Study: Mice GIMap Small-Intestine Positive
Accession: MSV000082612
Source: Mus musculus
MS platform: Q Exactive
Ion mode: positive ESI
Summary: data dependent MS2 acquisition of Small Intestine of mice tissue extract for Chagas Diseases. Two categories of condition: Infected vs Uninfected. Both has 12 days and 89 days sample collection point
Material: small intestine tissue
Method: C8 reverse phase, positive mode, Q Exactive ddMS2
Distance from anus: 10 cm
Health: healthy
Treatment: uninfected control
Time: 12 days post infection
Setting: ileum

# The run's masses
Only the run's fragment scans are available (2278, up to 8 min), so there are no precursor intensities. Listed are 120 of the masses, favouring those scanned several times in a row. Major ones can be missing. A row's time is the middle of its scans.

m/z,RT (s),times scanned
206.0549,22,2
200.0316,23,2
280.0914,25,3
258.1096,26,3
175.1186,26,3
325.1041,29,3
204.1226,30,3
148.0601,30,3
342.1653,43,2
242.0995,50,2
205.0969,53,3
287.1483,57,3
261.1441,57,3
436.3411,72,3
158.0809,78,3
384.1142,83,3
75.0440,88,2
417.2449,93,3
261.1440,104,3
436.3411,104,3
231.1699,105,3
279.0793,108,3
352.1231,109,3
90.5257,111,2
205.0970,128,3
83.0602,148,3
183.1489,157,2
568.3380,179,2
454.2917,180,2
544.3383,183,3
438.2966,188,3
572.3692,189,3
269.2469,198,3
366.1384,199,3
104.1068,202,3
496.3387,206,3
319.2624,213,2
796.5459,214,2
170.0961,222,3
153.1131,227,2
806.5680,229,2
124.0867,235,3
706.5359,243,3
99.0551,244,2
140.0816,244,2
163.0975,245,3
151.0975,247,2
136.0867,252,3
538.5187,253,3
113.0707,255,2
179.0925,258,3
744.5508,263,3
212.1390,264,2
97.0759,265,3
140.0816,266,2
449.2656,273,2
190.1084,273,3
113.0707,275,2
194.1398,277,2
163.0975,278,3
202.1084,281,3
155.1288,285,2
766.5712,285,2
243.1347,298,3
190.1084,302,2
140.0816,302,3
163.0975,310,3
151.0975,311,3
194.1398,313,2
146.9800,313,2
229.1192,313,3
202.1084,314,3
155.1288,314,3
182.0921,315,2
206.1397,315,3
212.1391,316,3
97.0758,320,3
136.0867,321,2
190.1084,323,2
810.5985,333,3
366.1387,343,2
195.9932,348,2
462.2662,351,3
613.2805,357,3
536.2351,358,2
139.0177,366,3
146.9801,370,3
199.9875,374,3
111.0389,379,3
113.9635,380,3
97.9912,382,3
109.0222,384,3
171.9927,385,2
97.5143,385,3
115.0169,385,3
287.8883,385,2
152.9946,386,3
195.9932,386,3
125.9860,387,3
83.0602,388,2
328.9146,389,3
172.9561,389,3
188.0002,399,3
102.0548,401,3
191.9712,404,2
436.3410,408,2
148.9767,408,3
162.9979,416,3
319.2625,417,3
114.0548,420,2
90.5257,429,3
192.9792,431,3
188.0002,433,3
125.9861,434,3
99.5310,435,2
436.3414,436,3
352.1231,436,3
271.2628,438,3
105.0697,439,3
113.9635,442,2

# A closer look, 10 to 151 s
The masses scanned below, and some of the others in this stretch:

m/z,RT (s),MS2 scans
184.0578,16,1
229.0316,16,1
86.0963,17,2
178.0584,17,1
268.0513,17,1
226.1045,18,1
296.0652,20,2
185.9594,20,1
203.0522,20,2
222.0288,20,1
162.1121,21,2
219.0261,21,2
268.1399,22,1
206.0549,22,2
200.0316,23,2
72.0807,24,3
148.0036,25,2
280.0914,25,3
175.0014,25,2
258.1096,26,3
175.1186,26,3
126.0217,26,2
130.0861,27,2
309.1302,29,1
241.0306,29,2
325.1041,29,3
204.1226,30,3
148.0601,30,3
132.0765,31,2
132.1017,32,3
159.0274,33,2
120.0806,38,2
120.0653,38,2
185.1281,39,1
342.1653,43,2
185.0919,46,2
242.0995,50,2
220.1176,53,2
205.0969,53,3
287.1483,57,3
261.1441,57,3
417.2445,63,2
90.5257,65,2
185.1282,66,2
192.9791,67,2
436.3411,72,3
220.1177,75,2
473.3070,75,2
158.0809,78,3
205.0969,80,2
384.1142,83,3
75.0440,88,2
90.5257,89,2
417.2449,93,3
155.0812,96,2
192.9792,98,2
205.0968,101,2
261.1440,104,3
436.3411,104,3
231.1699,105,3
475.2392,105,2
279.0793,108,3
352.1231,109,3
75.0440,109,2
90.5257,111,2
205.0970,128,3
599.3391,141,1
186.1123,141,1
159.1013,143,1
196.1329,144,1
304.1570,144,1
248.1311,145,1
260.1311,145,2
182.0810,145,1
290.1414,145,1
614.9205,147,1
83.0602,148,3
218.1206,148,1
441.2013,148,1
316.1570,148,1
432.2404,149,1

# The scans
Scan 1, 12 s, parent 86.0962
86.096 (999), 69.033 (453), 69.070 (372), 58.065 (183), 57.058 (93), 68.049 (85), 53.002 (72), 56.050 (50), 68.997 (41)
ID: Likely formula C5H11N ([M+H]+, ion C5H12N+).
Chance of each structure for C5H11N [M+H]+: pentan-2-imine, CCCC(C)=N: 0.05; Piperidine, C1CCNCC1: 0.05; not listed: 0.90
Peak assignments: 56.050 = C3H6N+; 58.065 = C3H8N+; 69.070 = C5H9+; 86.096 = precursor

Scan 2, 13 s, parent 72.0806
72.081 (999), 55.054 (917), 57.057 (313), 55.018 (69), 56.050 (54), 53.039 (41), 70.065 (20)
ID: Ion formula C4H10N+; adduct and structure open. Possibly formed in the source.
Peak assignments: 55.054 = C4H7+; 56.050 = C3H6N+; 72.081 = precursor

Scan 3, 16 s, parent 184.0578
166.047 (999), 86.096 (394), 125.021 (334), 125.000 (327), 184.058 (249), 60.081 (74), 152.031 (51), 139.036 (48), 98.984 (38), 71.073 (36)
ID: Best ion formula, uncertain: C6H11NNaO4+.
Chance of each structure for C6H11NO4 [M+Na]+: Glutamic acid gamma methyl ester, COC(=O)CCC(N)C(=O)O: 0.34; not listed: 0.66
Peak assignments: 60.081 = C3H10N+; 125.021 = C4H6NaO3+; 139.036 = C5H8NaO3+; 152.031 = C5H7NNaO3+; 166.047 = C6H9NNaO3+; 184.058 = precursor

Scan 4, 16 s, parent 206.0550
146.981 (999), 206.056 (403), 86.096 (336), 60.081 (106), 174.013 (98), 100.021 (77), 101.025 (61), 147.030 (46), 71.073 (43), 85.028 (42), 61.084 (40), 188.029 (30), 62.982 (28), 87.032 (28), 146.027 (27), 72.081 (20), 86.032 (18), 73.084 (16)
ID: [M+Na]+ of C5H14NO4P, probably Phosphocholine, C[N+](C)(C)CCOP(=O)([O-])O.
Chance of each structure for C5H14NO4P [M+Na]+: Phosphocholine, C[N+](C)(C)CCOP(=O)([O-])O: 0.72; not listed: 0.28
Peak assignments: 60.081 = C3H10N+ protonated trimethylamine; 86.096 = C5H12N+; 146.981 = C2H5NaO4P+; 206.056 = precursor

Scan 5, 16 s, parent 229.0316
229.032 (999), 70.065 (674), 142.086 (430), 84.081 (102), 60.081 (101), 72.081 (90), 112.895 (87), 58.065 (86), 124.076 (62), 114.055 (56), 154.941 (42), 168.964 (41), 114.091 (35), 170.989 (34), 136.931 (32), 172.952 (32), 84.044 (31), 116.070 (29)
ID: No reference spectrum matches. Formula: undetermined.

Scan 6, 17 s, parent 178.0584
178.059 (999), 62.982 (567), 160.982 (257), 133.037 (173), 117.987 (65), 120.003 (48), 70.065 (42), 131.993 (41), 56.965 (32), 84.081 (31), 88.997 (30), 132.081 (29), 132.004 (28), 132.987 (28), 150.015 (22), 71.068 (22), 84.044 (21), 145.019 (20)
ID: Ion formula C6H9N3NaO2+; adduct and structure open.

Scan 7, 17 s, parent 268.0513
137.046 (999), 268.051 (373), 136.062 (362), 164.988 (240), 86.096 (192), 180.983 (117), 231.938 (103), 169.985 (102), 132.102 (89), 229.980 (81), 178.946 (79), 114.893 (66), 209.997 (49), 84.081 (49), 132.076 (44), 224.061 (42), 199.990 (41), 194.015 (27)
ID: Best ion formula, uncertain: C9H15KN3O2S+. Another ion of the same compound would help confirm this.

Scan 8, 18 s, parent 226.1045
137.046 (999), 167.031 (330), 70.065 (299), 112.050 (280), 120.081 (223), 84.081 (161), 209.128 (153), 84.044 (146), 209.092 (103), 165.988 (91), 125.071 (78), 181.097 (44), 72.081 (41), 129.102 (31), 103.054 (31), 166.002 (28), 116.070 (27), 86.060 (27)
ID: Best ion formula, uncertain: C9H17NNaO4+.

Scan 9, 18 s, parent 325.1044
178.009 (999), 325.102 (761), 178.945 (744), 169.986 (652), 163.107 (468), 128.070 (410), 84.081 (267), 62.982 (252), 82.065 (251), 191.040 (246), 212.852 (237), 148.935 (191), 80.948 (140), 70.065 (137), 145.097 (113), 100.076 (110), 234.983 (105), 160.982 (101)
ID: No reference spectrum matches. Formula: undetermined. Low-mass fragments fit 163.107 C6H15N2O3+, 145.097 C6H13N2O2+, 128.070 C6H10NO2+, 100.076 C5H10NO+, 84.081 C5H10N+, 82.065 C5H8N+, 70.065 C4H8N+.

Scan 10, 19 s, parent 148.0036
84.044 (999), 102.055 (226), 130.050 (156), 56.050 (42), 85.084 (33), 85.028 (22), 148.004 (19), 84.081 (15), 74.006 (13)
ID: Ion formula C2H7NNaO3S+; adduct and structure open. Another ion of the same compound would help confirm this. Much of the strong signal is not assigned to this ion.

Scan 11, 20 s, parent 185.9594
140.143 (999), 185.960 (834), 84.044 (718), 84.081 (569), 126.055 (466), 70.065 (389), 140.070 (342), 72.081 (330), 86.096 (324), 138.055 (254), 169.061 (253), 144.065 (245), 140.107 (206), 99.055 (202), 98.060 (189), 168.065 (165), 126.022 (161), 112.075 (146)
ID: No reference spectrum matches. Formula: undetermined.

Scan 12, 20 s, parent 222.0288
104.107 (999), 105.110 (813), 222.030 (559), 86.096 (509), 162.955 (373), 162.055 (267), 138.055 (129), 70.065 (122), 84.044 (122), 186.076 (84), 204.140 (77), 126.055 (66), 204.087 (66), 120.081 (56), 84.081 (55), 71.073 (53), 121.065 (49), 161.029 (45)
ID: Appears at about the same time as scan 4, and together they fit one molecule, C5H14NO4P, as [M+Na]+ there and [M+K]+ here. The ion is then C5H14KNO4P+.
Peak assignments: 70.065 = C4H8N+; 84.044 = C4H6NO+; 84.081 = C5H10N+; 86.096 = C5H12N+; 104.107 = C5H14NO+; 162.955 = C2H5KO4P+; 222.030 = precursor

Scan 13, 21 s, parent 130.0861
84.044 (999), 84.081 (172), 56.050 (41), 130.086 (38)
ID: Tentatively Pipecolic acid, O=C(O)C1CCCCN1 (C6H11NO2, [M+H]+). Class: Carboxylic acids and derivatives.
Chance of each structure for C6H11NO2 [M+H]+: Pipecolic acid, O=C(O)C1CCCCN1: 0.65; not listed: 0.35
Peak assignments: 56.050 = C3H6N+; 84.044 = C4H6NO+; 84.081 = C5H10N+; 130.086 = precursor

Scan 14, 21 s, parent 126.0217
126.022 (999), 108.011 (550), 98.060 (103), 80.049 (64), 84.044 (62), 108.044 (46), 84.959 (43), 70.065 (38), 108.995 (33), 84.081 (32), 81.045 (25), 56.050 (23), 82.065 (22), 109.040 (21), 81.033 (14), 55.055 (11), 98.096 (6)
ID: Taurine, NCCS(=O)(=O)O; C2H7NO3S, [M+H]+. No standard was run.
Chance of each structure for C2H7NO3S [M+H]+: Taurine, NCCS(=O)(=O)O: 0.97; not listed: 0.03
Peak assignments: 108.011 = C2H6NO2S+; 108.995 = C2H5O3S+; 126.022 = precursor

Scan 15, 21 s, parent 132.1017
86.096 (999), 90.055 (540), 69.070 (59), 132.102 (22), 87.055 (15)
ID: [M+H]+ of C6H13NO2; a weak lead is Leucine, CC(C)CC(N)C(=O)O or something close to it. Class: Carboxylic acids and derivatives.
Peak assignments: 69.070 = C5H9+; 86.096 = C5H12N+; 90.055 = C3H8NO2+; 132.102 = precursor

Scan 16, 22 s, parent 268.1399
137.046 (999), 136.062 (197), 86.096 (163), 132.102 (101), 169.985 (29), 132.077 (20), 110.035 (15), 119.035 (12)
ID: Likely formula C11H17N5O3 ([M+H]+, ion C11H18N5O3+).
Peak assignments: 86.096 = C5H12N+; 132.102 = C6H14NO2+; 136.062 = C5H6N5+; 137.046 = C5H5N4O+

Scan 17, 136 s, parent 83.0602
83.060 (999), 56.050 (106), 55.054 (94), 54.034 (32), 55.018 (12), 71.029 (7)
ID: Likely formula C4H6N2 ([M+H]+, ion C4H7N2+).
Chance of each structure for C4H6N2 [M+H]+: Fomepizole, Cc1cn[nH]c1: 0.23; 4-methylimidazole, Cc1cnc[nH]1: 0.04; not listed: 0.73
Peak assignments: 54.034 = C3H4N+; 56.050 = C3H6N+; 83.060 = precursor

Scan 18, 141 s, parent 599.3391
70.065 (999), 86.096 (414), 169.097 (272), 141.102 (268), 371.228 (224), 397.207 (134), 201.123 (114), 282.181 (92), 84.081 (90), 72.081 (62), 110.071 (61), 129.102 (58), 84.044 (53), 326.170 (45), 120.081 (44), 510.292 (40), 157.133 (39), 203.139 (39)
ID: Likely formula C27H46N6O9 ([M+H]+, ion C27H47N6O9+).
Peak assignments: 70.065 = C4H8N+; 72.081 = C4H10N+; 84.044 = C4H6NO+; 84.081 = C5H10N+; 86.096 = C5H12N+; 110.071 = C5H8N3+; 120.081 = C8H10N+; 129.102 = C6H13N2O+; 141.102 = C7H13N2O+; 169.097 = C8H13N2O2+; 201.123 = C9H17N2O3+; 282.181 = C14H24N3O3+; 326.170 = C15H24N3O5+; 397.207 = C18H29N4O6+; 510.292 = C24H40N5O7+

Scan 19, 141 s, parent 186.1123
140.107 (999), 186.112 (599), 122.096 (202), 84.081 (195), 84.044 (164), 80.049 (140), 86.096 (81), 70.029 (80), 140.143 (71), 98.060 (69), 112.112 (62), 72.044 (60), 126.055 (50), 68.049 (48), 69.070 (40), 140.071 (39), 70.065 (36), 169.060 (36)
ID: Ion formula C9H16NO3+; adduct and structure open.
Peak assignments: 68.049 = C4H6N+; 69.070 = C5H9+; 70.029 = C3H4NO+; 72.044 = C3H6NO+; 80.049 = C5H6N+; 84.044 = C4H6NO+; 84.081 = C5H10N+; 86.096 = C5H12N+; 98.060 = C5H8NO+; 112.112 = C7H14N+; 122.096 = C8H12N+; 126.055 = C6H8NO2+; 140.107 = C8H14NO+; 186.112 = precursor

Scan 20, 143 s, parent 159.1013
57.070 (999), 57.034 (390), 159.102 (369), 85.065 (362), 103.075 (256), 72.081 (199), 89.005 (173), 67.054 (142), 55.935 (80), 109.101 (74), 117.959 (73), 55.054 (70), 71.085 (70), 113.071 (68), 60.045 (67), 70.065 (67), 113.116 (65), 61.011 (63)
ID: Ion formula C8H15O3+; adduct and structure open.
Chance of each structure: 3-oxopropyl 3-methylbutanoate, CC(C)CC(=O)OCCC=O as [M+H]+: 0.18; 3-(3-methylbutyryl)-glycerol, CC(C)CC(=O)OCC(O)CO as [M+H-H2O]+: 0.07; pentanoic acid 2,3-dihydroxy-propyl ester, CCCCC(=O)OCC(O)CO as [M+H-H2O]+: 0.05; not listed: 0.70
Peak assignments: 55.054 = C4H7+; 57.034 = C3H5O+; 57.070 = C4H9+; 67.054 = C5H7+; 71.085 = C5H11+; 85.065 = C5H9O+; 103.075 = C5H11O2+; 159.102 = precursor

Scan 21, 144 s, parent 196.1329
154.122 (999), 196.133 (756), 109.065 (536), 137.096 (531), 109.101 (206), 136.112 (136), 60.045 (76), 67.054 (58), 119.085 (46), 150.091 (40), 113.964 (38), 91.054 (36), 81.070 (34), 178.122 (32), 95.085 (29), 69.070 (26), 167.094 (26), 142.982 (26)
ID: Ion formula C11H18NO2+; adduct and structure open.
Peak assignments: 60.045 = C2H6NO+; 67.054 = C5H7+; 109.065 = C7H9O+; 109.101 = C8H13+; 119.085 = C9H11+; 136.112 = C9H14N+; 137.096 = C9H13O+; 150.091 = C9H12NO+; 154.122 = C9H16NO+; 196.133 = precursor

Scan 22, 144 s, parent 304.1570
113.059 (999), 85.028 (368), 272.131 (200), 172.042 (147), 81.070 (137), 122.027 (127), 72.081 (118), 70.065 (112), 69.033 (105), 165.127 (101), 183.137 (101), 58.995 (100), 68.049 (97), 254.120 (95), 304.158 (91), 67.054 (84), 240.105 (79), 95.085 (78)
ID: Best ion formula, uncertain: C14H26NO4S+.
Peak assignments: 58.995 = C2H3S+; 67.054 = C5H7+; 68.049 = C4H6N+; 69.033 = C4H5O+; 70.065 = C4H8N+; 72.081 = C4H10N+; 81.070 = C6H9+; 85.028 = C4H5O2+; 95.085 = C7H11+; 113.059 = C6H9O2+; 122.027 = C3H8NO2S+; 165.127 = C11H17O+; 172.042 = C7H10NO2S+; 183.137 = C11H19O2+; 240.105 = C12H18NO2S+; 254.120 = C13H20NO2S+; 272.131 = C13H22NO3S+; 304.158 = precursor

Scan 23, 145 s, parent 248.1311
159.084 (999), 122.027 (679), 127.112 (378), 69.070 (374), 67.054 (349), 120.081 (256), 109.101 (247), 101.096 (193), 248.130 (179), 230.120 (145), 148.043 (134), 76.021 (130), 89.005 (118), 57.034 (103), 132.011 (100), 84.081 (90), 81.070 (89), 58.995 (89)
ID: Likely formula C11H21NO3S ([M+H]+, ion C11H22NO3S+). Class: Carboxylic acids and derivatives.
Chance of each structure for C11H21NO3S [M+H]+: CCCCCC(CC=O)SCC(N)C(=O)O (in silico): 0.10; CCCCCC(O)C=CSCC(N)C(=O)O (in silico): 0.06; not listed: 0.84
Peak assignments: 57.034 = C3H5O+; 58.995 = C2H3S+; 67.054 = C5H7+; 69.070 = C5H9+; 76.021 = C2H6NS+; 81.070 = C6H9+; 84.081 = C5H10N+; 89.005 = C3H5OS+; 101.096 = C6H13O+; 109.101 = C8H13+; 120.081 = C8H10N+; 122.027 = C3H8NO2S+; 127.112 = C8H15O+; 132.011 = C4H6NO2S+; 148.043 = C5H10NO2S+; 159.084 = C8H15OS+; 230.120 = C11H20NO2S+; 248.130 = precursor

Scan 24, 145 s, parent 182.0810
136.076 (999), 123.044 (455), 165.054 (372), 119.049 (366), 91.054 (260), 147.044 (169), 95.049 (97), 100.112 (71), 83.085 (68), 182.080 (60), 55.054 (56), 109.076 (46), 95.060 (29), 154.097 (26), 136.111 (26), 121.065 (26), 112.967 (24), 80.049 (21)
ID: Tyrosine, C9H11NO3, [M+H]+, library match (level 2). SMILES NC(Cc1ccc(O)cc1)C(=O)O.
Peak assignments: 91.054 = C7H7+; 95.049 = C6H7O+; 119.049 = C8H7O+; 121.065 = C8H9O+; 123.044 = C7H7O2+; 136.076 = C8H10NO+; 147.044 = C9H7O2+; 165.054 = C9H9O3+; 182.080 = precursor

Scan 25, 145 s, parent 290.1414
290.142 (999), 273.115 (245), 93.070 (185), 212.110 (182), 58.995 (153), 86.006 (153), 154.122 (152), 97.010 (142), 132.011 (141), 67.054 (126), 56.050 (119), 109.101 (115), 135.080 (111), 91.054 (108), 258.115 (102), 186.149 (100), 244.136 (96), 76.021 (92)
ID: Likely formula C13H23NO4S ([M+H]+, ion C13H24NO4S+).
Chance of each structure for C13H23NO4S [M+H]+: COC(=O)CCCCCCCC1NC(C(=O)O)CS1 (in silico): 0.19; not listed: 0.81
Peak assignments: 56.050 = C3H6N+; 58.995 = C2H3S+; 67.054 = C5H7+; 76.021 = C2H6NS+; 86.006 = C3H4NS+; 91.054 = C7H7+; 93.070 = C7H9+; 97.010 = C5H5S+; 109.101 = C8H13+; 132.011 = C4H6NO2S+; 135.080 = C9H11O+; 154.122 = C9H16NO+; 186.149 = C10H20NO2+; 212.110 = C11H18NOS+; 244.136 = C12H22NO2S+; 258.115 = C12H20NO3S+; 273.115 = C13H21O4S+; 290.142 = precursor

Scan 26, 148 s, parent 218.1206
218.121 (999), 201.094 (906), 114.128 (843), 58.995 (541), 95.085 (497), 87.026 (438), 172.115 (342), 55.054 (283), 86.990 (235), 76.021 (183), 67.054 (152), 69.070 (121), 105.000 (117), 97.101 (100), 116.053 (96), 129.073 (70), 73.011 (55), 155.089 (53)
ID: Likely formula C10H19NO2S ([M+H]+, ion C10H20NO2S+).
Chance of each structure for C10H19NO2S [M+H]+: 2-hexyl-1,3-thiazolidine-4-carboxylic acid, CCCCCCC1NC(C(=O)O)CS1: 0.38; not listed: 0.62
Peak assignments: 55.054 = C4H7+; 58.995 = C2H3S+; 67.054 = C5H7+; 69.070 = C5H9+; 73.011 = C3H5S+; 76.021 = C2H6NS+; 86.990 = C3H3OS+; 87.026 = C4H7S+; 95.085 = C7H11+; 97.101 = C7H13+; 105.000 = C3H5O2S+; 114.128 = C7H16N+; 116.053 = C5H10NS+; 129.073 = C7H13S+; 155.089 = C9H15S+; 172.115 = C9H18NS+; 201.094 = C10H17O2S+; 218.121 = precursor

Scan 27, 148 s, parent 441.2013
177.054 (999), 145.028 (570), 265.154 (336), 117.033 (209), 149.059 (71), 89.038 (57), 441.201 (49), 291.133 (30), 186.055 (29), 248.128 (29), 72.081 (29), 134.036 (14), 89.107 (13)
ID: Tentative: Diferuloyl putrescine (C24H28N2O6, [M+H]+), COc1cc(C=CC(=O)NCCCCNC(=O)C=Cc2ccc(O)c(OC)c2)ccc1O, or a close isomer.
Peak assignments: 117.033 = C8H5O+; 145.028 = C9H5O2+; 149.059 = C9H9O2+; 177.054 = C10H9O3+; 248.128 = C14H18NO3+; 265.154 = C14H21N2O3+; 291.133 = C15H19N2O4+; 441.201 = precursor

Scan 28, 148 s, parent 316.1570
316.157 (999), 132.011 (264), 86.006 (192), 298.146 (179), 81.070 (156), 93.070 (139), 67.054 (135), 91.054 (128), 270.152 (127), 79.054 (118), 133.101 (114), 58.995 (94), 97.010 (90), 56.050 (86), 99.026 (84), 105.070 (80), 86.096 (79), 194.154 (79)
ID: Likely formula C15H25NO4S ([M+H]+, ion C15H26NO4S+).
Chance of each structure for C15H25NO4S [M+H]+: O=C(O)CCCCCCC=CCCC1NC(C(=O)O)CS1 (in silico): 0.11; not listed: 0.89
Peak assignments: 56.050 = C3H6N+; 58.995 = C2H3S+; 67.054 = C5H7+; 79.054 = C6H7+; 81.070 = C6H9+; 86.006 = C3H4NS+; 86.096 = C5H12N+; 91.054 = C7H7+; 93.070 = C7H9+; 97.010 = C5H5S+; 99.026 = C5H7S+; 105.070 = C8H9+; 132.011 = C4H6NO2S+; 133.101 = C10H13+; 194.154 = C12H20NO+; 270.152 = C14H24NO2S+; 298.146 = C15H24NO3S+; 316.157 = precursor

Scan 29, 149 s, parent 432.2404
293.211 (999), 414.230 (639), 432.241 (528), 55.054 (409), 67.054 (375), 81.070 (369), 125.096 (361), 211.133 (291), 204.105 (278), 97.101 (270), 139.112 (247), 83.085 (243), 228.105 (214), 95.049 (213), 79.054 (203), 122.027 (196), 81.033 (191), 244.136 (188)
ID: Best ion formula, uncertain: C21H38NO6S+. Another ion of the same compound would help confirm this.
Peak assignments: 55.054 = C4H7+; 67.054 = C5H7+; 79.054 = C6H7+; 81.033 = C5H5O+; 81.070 = C6H9+; 83.085 = C6H11+; 95.049 = C6H7O+; 97.101 = C7H13+; 122.027 = C3H8NO2S+; 125.096 = C8H13O+; 139.112 = C9H15O+; 204.105 = C9H18NO2S+; 211.133 = C12H19O3+; 228.105 = C11H18NO2S+; 244.136 = C12H22NO2S+; 293.211 = C18H29O3+; 414.230 = C21H36NO5S+; 432.241 = precursor

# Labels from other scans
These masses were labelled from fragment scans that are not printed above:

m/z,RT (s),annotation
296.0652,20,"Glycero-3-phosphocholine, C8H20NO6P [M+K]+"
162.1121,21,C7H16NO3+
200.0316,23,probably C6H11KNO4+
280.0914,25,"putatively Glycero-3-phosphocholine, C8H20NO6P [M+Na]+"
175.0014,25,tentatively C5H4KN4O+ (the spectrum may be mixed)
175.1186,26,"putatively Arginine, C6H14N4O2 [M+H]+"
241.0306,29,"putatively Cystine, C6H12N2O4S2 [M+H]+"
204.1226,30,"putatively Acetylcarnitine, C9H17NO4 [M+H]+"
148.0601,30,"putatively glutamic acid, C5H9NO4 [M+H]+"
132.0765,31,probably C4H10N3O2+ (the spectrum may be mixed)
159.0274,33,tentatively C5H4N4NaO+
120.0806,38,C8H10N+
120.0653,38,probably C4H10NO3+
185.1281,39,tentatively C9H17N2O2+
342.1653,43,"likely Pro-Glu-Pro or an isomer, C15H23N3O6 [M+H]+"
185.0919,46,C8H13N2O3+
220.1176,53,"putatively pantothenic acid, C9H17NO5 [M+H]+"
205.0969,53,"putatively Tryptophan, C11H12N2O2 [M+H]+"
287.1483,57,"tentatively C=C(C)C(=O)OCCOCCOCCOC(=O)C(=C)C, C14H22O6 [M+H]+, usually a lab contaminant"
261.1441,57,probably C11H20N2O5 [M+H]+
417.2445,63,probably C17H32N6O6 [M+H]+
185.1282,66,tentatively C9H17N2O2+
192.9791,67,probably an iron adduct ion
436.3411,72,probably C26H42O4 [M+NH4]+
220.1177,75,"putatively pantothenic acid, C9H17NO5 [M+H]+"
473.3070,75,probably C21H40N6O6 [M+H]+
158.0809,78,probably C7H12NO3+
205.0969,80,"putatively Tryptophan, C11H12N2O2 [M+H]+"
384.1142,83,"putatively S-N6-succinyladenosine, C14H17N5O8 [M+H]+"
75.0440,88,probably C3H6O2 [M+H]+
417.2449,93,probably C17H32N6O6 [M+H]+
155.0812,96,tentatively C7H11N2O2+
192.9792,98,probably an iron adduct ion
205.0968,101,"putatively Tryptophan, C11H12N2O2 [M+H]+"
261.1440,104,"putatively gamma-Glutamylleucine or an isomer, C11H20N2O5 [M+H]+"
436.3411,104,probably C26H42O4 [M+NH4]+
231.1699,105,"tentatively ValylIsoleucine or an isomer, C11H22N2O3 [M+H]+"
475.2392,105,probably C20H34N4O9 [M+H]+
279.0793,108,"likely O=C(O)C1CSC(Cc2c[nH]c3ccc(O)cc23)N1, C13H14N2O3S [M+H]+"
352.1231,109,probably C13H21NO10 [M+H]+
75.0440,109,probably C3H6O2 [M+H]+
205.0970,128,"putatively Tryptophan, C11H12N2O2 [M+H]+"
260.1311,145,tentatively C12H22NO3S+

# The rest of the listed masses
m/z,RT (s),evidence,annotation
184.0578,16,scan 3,tentatively C6H11NNaO4+
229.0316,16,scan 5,unassigned
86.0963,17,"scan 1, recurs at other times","probably C5H11N [M+H]+ (perhaps background, or a peak's tail)"
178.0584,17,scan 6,probably C6H9N3NaO2+
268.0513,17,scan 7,tentatively C9H15KN3O2S+
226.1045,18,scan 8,tentatively C9H17NNaO4+
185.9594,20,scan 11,unassigned
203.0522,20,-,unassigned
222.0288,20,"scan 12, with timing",probably [M+K]+ of the molecule that gives 206.0549 (likely Phosphocholine)
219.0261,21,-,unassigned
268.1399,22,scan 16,probably C11H17N5O3 [M+H]+
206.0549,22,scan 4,"likely Phosphocholine, C5H14NO4P [M+Na]+"
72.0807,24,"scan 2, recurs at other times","C4H10N+ (perhaps background, or a peak's tail)"
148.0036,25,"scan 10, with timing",probably [M+Na]+ of the molecule that gives 126.0217 (Taurine)
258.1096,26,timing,probably [M+H]+ of the molecule that gives 280.0914 (putatively Glycero-3-phosphocholine)
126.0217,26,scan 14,"Taurine, C2H7NO3S [M+H]+"
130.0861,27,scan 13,"tentatively Pipecolic acid, C6H11NO2 [M+H]+"
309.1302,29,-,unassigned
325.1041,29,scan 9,unassigned
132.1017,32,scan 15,"tentatively Leucine or an isomer, C6H13NO2 [M+H]+"
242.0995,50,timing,probably [M+Na]+ of the molecule that gives 220.1176 (putatively pantothenic acid)
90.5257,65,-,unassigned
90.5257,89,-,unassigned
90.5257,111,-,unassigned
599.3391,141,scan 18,probably C27H46N6O9 [M+H]+
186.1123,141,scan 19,C9H16NO3+
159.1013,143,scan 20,C8H15O3+
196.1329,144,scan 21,C11H18NO2+
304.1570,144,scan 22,tentatively C14H26NO4S+
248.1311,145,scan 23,probably C11H21NO3S [M+H]+
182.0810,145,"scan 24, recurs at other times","putatively Tyrosine, C9H11NO3 [M+H]+ (perhaps background, or a peak's tail)"
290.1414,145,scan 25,probably C13H23NO4S [M+H]+
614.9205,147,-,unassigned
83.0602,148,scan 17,probably C4H6N2 [M+H]+
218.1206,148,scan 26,probably C10H19NO2S [M+H]+
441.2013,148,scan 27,"tentatively Diferuloyl putrescine or an isomer, C24H28N2O6 [M+H]+"
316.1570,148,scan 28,probably C15H25NO4S [M+H]+
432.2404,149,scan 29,tentatively C21H38NO6S+

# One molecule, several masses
- At 22 s, 2 masses probably come from one molecule, likely Phosphocholine (C5H14NO4P): 206.0549 [M+Na]+ and 222.0288 [M+K]+.
- At 25 s, 2 masses probably come from one molecule, putatively Glycero-3-phosphocholine (C8H20NO6P): 280.0914 [M+Na]+ and 258.1096 [M+H]+.
- At 26 s, 2 masses probably come from one molecule, Taurine (C2H7NO3S): 126.0217 [M+H]+ and 148.0036 [M+Na]+.
- At 53 s, 2 masses probably come from one molecule, putatively pantothenic acid (C9H17NO5): 220.1176 [M+H]+ and 242.0995 [M+Na]+.